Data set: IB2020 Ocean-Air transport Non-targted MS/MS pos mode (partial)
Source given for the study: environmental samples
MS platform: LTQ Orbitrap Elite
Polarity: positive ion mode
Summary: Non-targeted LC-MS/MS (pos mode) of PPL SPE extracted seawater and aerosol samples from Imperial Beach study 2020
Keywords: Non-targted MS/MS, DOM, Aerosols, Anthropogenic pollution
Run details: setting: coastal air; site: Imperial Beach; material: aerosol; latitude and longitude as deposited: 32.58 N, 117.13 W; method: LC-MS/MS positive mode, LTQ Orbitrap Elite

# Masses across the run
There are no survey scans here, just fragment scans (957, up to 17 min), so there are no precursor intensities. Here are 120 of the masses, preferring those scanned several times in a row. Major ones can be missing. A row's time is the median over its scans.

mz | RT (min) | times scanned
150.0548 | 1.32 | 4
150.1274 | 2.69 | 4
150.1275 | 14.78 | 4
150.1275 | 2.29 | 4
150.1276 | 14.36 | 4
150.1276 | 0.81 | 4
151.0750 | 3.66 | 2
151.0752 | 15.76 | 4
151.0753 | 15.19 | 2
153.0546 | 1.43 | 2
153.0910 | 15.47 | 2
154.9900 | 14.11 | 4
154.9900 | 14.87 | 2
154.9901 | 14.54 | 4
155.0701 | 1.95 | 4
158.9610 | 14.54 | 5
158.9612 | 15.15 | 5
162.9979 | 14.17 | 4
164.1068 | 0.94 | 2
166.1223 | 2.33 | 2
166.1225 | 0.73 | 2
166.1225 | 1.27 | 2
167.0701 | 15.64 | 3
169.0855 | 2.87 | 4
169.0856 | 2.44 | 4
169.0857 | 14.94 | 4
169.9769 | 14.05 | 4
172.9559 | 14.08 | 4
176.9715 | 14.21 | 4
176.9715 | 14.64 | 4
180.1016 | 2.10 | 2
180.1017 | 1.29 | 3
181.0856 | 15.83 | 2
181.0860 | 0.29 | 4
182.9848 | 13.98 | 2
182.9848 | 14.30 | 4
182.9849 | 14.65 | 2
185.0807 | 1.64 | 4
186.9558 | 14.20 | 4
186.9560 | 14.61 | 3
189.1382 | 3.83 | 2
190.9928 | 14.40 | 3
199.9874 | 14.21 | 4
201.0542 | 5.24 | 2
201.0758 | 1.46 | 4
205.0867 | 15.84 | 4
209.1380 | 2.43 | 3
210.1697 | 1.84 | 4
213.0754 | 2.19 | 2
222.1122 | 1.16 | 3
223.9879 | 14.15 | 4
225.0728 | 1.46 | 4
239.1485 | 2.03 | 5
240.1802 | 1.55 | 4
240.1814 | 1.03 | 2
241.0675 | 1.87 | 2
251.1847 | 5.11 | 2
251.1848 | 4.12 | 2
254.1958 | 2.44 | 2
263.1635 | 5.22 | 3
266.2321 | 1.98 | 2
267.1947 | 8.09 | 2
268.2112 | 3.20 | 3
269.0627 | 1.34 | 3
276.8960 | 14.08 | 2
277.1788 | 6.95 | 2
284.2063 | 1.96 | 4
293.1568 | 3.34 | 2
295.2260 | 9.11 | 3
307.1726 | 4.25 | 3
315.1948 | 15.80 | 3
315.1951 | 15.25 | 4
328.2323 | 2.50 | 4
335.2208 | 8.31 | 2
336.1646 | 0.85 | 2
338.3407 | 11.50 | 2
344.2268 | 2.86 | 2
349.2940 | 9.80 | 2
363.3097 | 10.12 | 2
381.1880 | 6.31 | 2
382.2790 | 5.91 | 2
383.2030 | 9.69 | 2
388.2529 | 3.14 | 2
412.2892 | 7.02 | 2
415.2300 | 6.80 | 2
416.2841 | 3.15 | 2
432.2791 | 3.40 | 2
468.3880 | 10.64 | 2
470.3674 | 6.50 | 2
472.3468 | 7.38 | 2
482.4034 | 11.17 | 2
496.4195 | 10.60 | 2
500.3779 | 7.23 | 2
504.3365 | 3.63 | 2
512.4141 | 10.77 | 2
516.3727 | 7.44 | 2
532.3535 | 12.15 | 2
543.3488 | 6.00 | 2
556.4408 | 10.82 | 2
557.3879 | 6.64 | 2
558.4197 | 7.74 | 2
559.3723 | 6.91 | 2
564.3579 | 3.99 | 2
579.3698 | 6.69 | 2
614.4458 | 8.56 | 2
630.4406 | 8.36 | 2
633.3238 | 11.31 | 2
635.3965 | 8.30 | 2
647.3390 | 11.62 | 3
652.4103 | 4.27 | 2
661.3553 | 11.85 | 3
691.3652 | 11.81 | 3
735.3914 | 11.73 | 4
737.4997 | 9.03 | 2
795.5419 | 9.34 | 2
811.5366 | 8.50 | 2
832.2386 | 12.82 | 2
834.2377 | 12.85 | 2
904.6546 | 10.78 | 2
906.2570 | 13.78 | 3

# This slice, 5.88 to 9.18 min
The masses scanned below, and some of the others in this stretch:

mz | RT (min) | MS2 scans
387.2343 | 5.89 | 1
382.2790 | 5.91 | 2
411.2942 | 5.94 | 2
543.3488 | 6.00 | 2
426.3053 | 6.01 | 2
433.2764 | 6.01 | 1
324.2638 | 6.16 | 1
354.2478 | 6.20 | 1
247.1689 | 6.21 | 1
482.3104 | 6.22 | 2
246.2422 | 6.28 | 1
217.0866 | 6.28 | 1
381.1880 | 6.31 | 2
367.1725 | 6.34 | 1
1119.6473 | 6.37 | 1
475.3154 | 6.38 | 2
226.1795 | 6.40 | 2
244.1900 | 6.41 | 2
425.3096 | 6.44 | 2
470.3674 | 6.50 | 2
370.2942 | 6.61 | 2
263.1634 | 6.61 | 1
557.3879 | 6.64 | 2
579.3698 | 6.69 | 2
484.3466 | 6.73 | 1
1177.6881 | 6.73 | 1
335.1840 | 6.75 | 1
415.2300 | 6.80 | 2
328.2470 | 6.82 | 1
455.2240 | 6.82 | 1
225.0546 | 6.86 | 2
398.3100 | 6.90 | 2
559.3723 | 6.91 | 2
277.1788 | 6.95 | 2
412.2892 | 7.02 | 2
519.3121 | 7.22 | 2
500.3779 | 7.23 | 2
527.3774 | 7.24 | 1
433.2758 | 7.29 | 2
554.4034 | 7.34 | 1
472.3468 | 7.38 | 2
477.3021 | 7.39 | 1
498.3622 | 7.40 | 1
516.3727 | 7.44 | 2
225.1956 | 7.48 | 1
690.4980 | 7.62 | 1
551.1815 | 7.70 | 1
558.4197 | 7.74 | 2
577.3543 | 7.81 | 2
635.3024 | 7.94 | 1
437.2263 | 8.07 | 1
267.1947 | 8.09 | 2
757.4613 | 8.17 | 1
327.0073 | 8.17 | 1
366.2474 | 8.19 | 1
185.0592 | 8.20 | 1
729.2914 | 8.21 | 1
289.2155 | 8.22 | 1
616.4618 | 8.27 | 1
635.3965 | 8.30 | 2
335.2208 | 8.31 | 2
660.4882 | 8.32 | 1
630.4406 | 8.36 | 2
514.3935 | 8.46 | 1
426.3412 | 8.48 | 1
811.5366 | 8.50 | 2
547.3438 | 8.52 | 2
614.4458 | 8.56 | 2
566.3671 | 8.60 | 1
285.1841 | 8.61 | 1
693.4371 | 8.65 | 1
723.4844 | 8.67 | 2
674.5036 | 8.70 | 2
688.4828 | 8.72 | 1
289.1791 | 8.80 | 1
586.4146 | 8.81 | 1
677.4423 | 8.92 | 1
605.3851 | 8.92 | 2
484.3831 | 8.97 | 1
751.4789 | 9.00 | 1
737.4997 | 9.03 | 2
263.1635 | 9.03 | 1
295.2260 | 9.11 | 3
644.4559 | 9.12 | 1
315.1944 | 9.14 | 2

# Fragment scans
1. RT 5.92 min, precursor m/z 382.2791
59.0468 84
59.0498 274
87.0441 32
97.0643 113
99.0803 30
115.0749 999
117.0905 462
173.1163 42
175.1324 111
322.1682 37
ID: C18H40NO7+; most likely C18H36O7 as [M+NH4]+. No structure assigned. (p = 0.96).
Chance of each structure for C18H36O7 [M+NH4]+:
CC(O)COC(C)COC(C)COC(C)COC(C)COCC1CO1 (in silico) (0.07)
CC(O)COC(C)COCC(C)OCC(C)OCC1COC(C)(C)O1 (0.04)
CC(=O)COCC(C)OCC(C)OCC(C)OCC(C)OCC(C)O (in silico) (0.03)
other (0.86)

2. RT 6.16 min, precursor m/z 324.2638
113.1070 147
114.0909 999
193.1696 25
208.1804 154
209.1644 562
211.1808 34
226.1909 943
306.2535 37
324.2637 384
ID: C18H34N3O2+; most likely C18H33N3O2 as [M+H]+. No structure assigned. (p = 0.76).
Chance of each structure for C18H33N3O2 [M+H]+:
CCCCCC(=O)NCCCCCC(=O)NCCCCCC#N (in silico) (0.10)
other (0.90)

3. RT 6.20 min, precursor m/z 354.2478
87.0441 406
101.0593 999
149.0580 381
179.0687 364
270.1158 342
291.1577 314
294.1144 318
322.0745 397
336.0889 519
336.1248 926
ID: Low-mass fragments fit 101.0593 C5H9O2+, 87.0441 C4H7O2+.

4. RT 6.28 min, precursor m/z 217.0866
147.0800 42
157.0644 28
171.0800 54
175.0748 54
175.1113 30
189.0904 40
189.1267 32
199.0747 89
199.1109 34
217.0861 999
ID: Mass differences fit H2O to 199.0747, CO to 189.0904, C2H2O to 175.0748, CH2O2 to 171.0800.

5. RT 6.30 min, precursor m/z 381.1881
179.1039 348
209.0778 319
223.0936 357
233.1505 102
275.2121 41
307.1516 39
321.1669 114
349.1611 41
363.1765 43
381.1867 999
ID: C18H30NaO7+; most likely C18H30O7 as [M+Na]+. No structure assigned. (p = 0.95)

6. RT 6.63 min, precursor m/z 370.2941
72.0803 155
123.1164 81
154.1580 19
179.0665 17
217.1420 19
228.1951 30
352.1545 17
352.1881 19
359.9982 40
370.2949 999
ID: The ion is C21H40NO4+. (p = 0.99)

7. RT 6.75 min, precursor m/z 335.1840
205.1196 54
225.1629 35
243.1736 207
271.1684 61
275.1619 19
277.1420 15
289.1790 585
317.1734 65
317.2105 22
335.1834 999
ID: C19H27O5+; most likely C19H26O5 as [M+H]+. No structure assigned. (p = 0.86)

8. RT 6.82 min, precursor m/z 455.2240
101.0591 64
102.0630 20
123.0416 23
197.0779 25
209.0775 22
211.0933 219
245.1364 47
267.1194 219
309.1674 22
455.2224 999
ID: C21H36NaO9+; most likely C21H36O9 as [M+Na]+. No structure assigned. (p = 0.94)

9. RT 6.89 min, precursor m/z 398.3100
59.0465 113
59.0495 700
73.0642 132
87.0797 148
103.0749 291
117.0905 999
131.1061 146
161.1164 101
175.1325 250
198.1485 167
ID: C19H44NO7+; most likely C19H40O7 as [M+NH4]+. No structure assigned. (p = 0.91) Class: Organooxygen compounds.

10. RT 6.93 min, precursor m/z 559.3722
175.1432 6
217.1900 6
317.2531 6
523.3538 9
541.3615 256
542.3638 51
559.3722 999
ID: Tentative composition C32H51N2O6+. (p = 0.57).
Chance of each structure for C32H50N2O6 [M+H]+:
CC1CC(C)CC(C)C(O)C(C#N)=CC=CCC(C2CCCC2C(=O)N2CCOCC2)OC(=O)CC(O)C(C)C1 (0.12)
CC1(C)CC(C(CC(=O)O)NC(=O)CON=C2C=C3CCC4C(CCC5(C)C4CCC5(C)O)C3(C)CC2)CCO1 (0.04)
other (0.84)

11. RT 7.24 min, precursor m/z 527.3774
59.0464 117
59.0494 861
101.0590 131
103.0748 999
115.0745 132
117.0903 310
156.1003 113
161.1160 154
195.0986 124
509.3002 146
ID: Tentative composition C26H55O10+. (p = 0.83).
Chance of each structure for C26H54O10 [M+H]+:
CCOCC(O)COC(C)COC(C)COC(C)COC(C)COC(C)COC(C)COC(C)CO (0.31)
other (0.69)

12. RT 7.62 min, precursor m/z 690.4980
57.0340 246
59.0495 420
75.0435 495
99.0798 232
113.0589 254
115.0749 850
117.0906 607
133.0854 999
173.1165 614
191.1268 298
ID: C33H72NO13+; most likely C33H68O13 as [M+NH4]+. No structure assigned. (p = 0.91)

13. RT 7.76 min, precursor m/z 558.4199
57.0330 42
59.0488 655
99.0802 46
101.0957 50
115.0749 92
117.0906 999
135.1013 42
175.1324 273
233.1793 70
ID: [M+NH4]+ of C27H56O10: PPG (9), CC(O)COC(C)COC(C)COC(C)COC(C)COC(C)COC(C)COC(C)COC(C)CO. (p = 0.95). Class: Organooxygen compounds.
Chance of each structure for C27H56O10 [M+NH4]+:
PPG (9), CC(O)COC(C)COC(C)COC(C)COC(C)COC(C)COC(C)COC(C)COC(C)CO (0.95)
other (0.05)

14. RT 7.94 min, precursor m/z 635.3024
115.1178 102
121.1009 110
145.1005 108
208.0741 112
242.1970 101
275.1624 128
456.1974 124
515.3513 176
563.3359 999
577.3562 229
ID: Low-mass fragments fit 145.1005 C11H13+, 121.1009 C9H13+.

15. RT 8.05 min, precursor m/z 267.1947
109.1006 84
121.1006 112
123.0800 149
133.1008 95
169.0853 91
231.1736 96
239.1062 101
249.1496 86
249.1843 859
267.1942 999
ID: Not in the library, but it fragments like FA 18:2;O offset by -30.0470 = -C2H6. 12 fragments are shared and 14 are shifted. That gives C16H26O3 ([M+H]+). The scaffold is a hypothesis.

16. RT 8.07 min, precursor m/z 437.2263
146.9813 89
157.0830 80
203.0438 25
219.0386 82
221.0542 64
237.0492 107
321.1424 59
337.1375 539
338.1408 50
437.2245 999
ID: C18H39NaO8P+; most likely C18H39O8P as [M+Na]+. No structure assigned. (p = 0.97). Class: Organic phosphoric acids and derivatives.
Chance of each structure for C18H39O8P [M+Na]+:
bis(2-butoxyethyl) 2-(4-hydroxybutoxy)ethyl phosphate, CCCCOCCOP(=O)(OCCOCCCC)OCCOCCCCO (0.36)
bis(2-butoxyethyl) 2-(3-hydroxybutoxy)ethyl phosphate, CCCCOCCOP(=O)(OCCOCCCC)OCCOCCC(C)O (0.25)
bis(2-butoxyethyl) 2-(2-hydroxybutoxy)ethyl phosphate, CCCCOCCOP(=O)(OCCOCCCC)OCCOCC(O)CC (in silico) (0.04)
other (0.35)

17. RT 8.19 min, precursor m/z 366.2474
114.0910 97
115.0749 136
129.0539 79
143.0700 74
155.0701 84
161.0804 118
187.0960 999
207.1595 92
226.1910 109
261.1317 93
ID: C17H36NO7+; most likely C17H32O7 as [M+NH4]+. No structure assigned. (p = 0.95).
Chance of each structure for C17H32O7 [M+NH4]+:
CCCCOCCOCCOCCOC(=O)CCCCC(=O)OC (in silico) (0.15)
other (0.85)

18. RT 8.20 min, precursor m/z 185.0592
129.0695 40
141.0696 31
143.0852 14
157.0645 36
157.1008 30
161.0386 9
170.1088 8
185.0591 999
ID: The ion is C12H9O2+. (p = 1.00)

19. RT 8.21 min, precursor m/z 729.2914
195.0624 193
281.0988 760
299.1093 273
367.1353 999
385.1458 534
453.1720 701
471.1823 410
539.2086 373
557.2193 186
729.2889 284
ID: C32H50NaO17+; most likely C32H50O17 as [M+Na]+. No structure assigned. (p = 1.00).
Chance of each structure for C32H50O17 [M+Na]+:
CC(O)CC(=O)OC(C)CC(=O)OC(C)CC(=O)OC(C)CC(=O)OC(C)CC(=O)OC(C)CC(=O)OC(C)CC(=O)OC(C)CC(=O)O (in silico) (0.23)
other (0.77)

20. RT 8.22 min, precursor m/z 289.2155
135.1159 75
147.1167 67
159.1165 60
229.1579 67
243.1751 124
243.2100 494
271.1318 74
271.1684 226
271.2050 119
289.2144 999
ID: Mass differences fit H2O to 271.2050, CH2O2 to 243.2100. Tentative composition C19H29O2+. (p = 0.81)

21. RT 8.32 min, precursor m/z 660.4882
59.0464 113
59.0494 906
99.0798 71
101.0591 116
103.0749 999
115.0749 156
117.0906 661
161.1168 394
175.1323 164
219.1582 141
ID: C32H70NO12+; most likely C32H66O12 as [M+NH4]+. No structure assigned. (p = 0.96).
Chance of each structure for C32H66O12 [M+NH4]+:
CCOCC(O)COC(C)COC(C)COC(C)COC(C)COC(C)COC(C)COC(C)COC(C)COC(C)CO (0.07)
CC(CO)OCC(C)OCC(C)OCC(C)OCC(C)OCC(C)OCC(C)OCC(C)OCC(C)OCC(C)OCCO (in silico) (0.06)
other (0.87)

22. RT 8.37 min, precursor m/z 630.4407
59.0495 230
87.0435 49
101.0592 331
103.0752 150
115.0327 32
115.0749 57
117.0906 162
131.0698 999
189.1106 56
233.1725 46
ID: C30H64NO12+; most likely C30H60O12 as [M+NH4]+. No structure assigned. (p = 0.91).
Chance of each structure for C30H60O12 [M+NH4]+:
CC(O)COC(C)COC(C)COC(C)COC(C)COC(C)COC(C)COC(C)COC(C)COC(C)C(=O)O (in silico) (0.11)
CC(O)COC(C)COC(C)COC(C)COC(C)COC(C)COC(C)COC(C)COC(C)COCCC(=O)O (0.04)
other (0.85)

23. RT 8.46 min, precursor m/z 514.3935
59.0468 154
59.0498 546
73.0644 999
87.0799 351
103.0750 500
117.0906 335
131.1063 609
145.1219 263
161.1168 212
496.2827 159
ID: C25H56NO9+; most likely C25H52O9 as [M+NH4]+. No structure assigned. (p = 0.92)

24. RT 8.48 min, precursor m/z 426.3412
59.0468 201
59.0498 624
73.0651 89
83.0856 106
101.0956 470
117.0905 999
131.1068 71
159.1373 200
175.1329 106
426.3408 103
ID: C21H48NO7+; most likely C21H44O7 as [M+NH4]+. No structure assigned. (p = 0.95). Class: Organooxygen compounds.
Chance of each structure for C21H44O7 [M+NH4]+:
CC(O)COC(C)COC(C)COC(C)COC(C)COC(C)COC(C)C (in silico) (0.12)
CC(C)OC(C)COC(C)COC(C)COC(C)COC(C)COC(C)CO (0.09)
other (0.79)

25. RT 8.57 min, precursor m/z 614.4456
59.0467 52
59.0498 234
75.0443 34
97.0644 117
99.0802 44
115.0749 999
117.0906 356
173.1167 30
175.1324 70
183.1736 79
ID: C30H64NO11+; most likely C30H60O11 as [M+NH4]+. No structure assigned. (p = 0.93).
Chance of each structure for C30H60O11 [M+NH4]+:
CC(O)COC(C)COC(C)COC(C)COC(C)COC(C)COC(C)COC(C)COC(C)COCC1CO1 (in silico) (0.13)
other (0.87)

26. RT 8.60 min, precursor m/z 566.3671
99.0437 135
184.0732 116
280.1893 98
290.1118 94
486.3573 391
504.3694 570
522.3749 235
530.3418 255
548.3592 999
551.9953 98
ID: Low-mass fragments fit 99.0437 C5H7O2+.

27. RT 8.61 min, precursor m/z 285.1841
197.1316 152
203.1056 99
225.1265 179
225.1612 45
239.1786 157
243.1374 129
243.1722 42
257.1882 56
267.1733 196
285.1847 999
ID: The ion is C19H25O2+. (p = 1.00)

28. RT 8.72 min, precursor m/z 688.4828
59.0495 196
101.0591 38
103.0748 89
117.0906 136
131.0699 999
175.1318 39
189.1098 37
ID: C33H70NO13+; most likely C33H66O13 as [M+NH4]+. No structure assigned. (p = 0.93). Class: Organooxygen compounds.
Chance of each structure for C33H66O13 [M+NH4]+:
CC(O)COC(C)COC(C)COC(C)COC(C)COC(C)COC(C)COC(C)COC(C)COC(C)COC(C)C(=O)O (in silico) (0.10)
CC(O)COC(C)COC(C)COC(C)COC(C)COC(C)COC(C)COC(C)COC(C)COC(C)COCCC(=O)O (0.08)
other (0.82)

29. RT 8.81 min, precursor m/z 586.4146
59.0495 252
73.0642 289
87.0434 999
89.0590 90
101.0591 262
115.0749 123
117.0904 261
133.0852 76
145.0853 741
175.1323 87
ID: C28H60NO11+; most likely C28H56O11 as [M+NH4]+. No structure assigned. (p = 0.90)

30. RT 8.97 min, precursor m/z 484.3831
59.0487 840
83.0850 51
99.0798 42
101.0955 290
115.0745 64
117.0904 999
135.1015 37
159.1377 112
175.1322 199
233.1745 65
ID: C24H54NO8+; most likely C24H50O8 as [M+NH4]+. No structure assigned. (p = 0.96). Class: Organooxygen compounds.
Chance of each structure for C24H50O8 [M+NH4]+:
CCCOC(C)COC(C)COC(C)COC(C)COC(C)COC(C)COC(C)CO (0.33)
CC(O)COC(C)COC(C)COC(C)COC(C)COC(C)COC(C)COC(C)C (in silico) (0.13)
other (0.54)

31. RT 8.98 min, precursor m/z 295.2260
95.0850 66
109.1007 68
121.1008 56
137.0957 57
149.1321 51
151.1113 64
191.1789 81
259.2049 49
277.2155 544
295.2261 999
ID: The ion is C18H31O3+. (p = 1.00)

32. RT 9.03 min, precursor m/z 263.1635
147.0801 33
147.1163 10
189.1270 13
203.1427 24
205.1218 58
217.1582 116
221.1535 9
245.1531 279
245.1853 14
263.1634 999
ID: The ion is C16H23O3+. (p = 1.00)

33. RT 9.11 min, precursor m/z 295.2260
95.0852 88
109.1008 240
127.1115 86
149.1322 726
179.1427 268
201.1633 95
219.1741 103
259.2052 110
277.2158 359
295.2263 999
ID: The ion is C18H31O3+. (p = 1.00)

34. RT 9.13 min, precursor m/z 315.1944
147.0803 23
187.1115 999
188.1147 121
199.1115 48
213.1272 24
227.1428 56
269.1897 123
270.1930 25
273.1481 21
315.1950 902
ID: Neutral formula C20H26O3 ([M+H]+); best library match 1,4a-dimethyl-9-oxo-7-propan-2-yl-3,4,10,10a-tetrahydro-2H-phenanthrene-1-carboxylic acid, SMILES CC(C)c1ccc2c(c1)C(=O)CC1C(C)(C(=O)O)CCCC21C. No standard was run, so an isomer is possible.

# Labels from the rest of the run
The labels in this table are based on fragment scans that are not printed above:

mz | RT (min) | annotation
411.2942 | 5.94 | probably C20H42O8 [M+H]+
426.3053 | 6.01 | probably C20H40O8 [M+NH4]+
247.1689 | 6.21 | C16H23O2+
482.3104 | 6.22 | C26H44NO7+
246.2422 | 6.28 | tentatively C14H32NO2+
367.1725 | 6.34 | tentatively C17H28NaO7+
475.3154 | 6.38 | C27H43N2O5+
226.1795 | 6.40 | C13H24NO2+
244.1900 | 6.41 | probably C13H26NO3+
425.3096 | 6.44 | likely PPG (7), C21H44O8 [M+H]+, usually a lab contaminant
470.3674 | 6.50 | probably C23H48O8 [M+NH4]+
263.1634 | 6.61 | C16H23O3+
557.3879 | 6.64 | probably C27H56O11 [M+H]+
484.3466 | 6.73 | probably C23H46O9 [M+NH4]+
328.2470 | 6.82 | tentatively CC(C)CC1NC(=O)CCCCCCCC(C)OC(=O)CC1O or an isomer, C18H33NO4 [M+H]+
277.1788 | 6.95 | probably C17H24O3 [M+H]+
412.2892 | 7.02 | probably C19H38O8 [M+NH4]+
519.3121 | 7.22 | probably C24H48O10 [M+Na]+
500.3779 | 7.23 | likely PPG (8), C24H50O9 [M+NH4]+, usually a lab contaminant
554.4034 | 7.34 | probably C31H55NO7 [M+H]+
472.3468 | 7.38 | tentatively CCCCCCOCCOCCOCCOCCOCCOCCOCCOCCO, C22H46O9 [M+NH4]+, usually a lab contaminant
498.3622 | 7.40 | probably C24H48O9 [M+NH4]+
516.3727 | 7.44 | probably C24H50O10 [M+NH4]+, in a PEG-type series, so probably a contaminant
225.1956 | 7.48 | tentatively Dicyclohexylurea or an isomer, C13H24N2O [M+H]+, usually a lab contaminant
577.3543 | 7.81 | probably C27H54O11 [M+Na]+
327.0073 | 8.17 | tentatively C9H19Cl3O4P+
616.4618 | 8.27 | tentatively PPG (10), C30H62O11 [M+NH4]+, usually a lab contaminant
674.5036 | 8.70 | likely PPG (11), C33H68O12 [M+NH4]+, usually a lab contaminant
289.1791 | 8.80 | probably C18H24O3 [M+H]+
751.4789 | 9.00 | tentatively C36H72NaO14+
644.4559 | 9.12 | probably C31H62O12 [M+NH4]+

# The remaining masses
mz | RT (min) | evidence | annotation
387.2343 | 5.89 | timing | probably [M+Na]+ of the molecule that gives 382.2790 (C18H36O7)
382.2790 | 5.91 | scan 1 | probably C18H36O7 [M+NH4]+
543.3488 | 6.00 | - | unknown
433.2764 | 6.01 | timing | probably [M+Na]+ of the molecule that gives 411.2942 (C20H42O8)
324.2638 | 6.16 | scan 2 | probably C18H33N3O2 [M+H]+
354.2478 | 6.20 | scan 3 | unknown
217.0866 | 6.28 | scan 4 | unknown
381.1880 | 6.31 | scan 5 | probably C18H30O7 [M+Na]+
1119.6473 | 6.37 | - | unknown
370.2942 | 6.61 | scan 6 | C21H40NO4+
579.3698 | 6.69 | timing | probably [M+Na]+ of the molecule that gives 557.3879 (C27H56O11)
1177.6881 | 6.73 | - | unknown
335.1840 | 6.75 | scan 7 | probably C19H26O5 [M+H]+
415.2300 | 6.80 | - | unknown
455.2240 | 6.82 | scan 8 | probably C21H36O9 [M+Na]+
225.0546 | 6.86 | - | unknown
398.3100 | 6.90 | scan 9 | probably C19H40O7 [M+NH4]+
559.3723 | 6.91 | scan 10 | tentatively C32H51N2O6+
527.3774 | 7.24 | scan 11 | tentatively C26H55O10+
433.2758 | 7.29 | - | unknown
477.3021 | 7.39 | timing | probably [M+Na]+ of the molecule that gives 472.3468 (tentatively CCCCCCOCCOCCOCCOCCOCCOCCOCCOCCO), usually a lab contaminant
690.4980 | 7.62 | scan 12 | probably C33H68O13 [M+NH4]+
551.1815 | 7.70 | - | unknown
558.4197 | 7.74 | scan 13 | PPG (9), C27H56O10 [M+NH4]+, usually a lab contaminant
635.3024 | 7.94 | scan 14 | unknown
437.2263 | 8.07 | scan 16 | probably C18H39O8P [M+Na]+
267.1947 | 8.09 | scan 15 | probably C16H26O3 [M+H]+
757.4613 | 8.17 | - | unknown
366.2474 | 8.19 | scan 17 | probably C17H32O7 [M+NH4]+
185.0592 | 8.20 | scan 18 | C12H9O2+
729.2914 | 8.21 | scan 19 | probably C32H50O17 [M+Na]+
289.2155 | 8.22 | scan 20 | tentatively C19H29O2+
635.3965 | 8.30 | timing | probably [M+Na]+ of the molecule that gives 630.4406 (C30H60O12)
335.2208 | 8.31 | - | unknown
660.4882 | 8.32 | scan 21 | probably C32H66O12 [M+NH4]+
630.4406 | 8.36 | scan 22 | probably C30H60O12 [M+NH4]+
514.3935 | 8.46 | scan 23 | probably C25H52O9 [M+NH4]+
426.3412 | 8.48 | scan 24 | probably C21H44O7 [M+NH4]+
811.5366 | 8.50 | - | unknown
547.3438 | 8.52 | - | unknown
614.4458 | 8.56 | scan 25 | probably C30H60O11 [M+NH4]+
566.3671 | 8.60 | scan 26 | unknown
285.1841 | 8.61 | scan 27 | C19H25O2+
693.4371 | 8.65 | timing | probably [M+Na]+ of the molecule that gives 688.4828 (C33H66O13)
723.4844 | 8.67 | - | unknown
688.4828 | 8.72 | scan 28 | probably C33H66O13 [M+NH4]+
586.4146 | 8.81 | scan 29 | probably C28H56O11 [M+NH4]+
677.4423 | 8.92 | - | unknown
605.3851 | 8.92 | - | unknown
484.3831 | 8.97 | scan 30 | probably C24H50O8 [M+NH4]+
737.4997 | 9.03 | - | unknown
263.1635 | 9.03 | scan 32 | C16H23O3+
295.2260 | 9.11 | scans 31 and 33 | C18H31O3+
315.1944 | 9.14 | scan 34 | putatively 1,4a-dimethyl-9-oxo-7-propan-2-yl-3,4,10,10a-tetrahydro-2H-phenanthrene-1-carboxylic acid, C20H26O3 [M+H]+

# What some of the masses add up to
- At 5.91 min, 2 masses probably come from one molecule, C18H36O7: 382.2790 [M+NH4]+ and 387.2343 [M+Na]+.
- At 5.94 min, 2 masses probably come from one molecule, C20H42O8: 411.2942 [M+H]+ and 433.2764 [M+Na]+.
- At 6.64 min, 2 masses probably come from one molecule, C27H56O11: 557.3879 [M+H]+ and 579.3698 [M+Na]+.
- At 7.38 min, 2 masses probably come from one molecule, tentatively CCCCCCOCCOCCOCCOCCOCCOCCOCCOCCO (C22H46O9), usually a lab contaminant: 472.3468 [M+NH4]+ and 477.3021 [M+Na]+.
- At 8.36 min, 2 masses probably come from one molecule, C30H60O12: 630.4406 [M+NH4]+ and 635.3965 [M+Na]+.
- At 8.72 min, 2 masses probably come from one molecule, C33H66O13: 688.4828 [M+NH4]+ and 693.4371 [M+Na]+.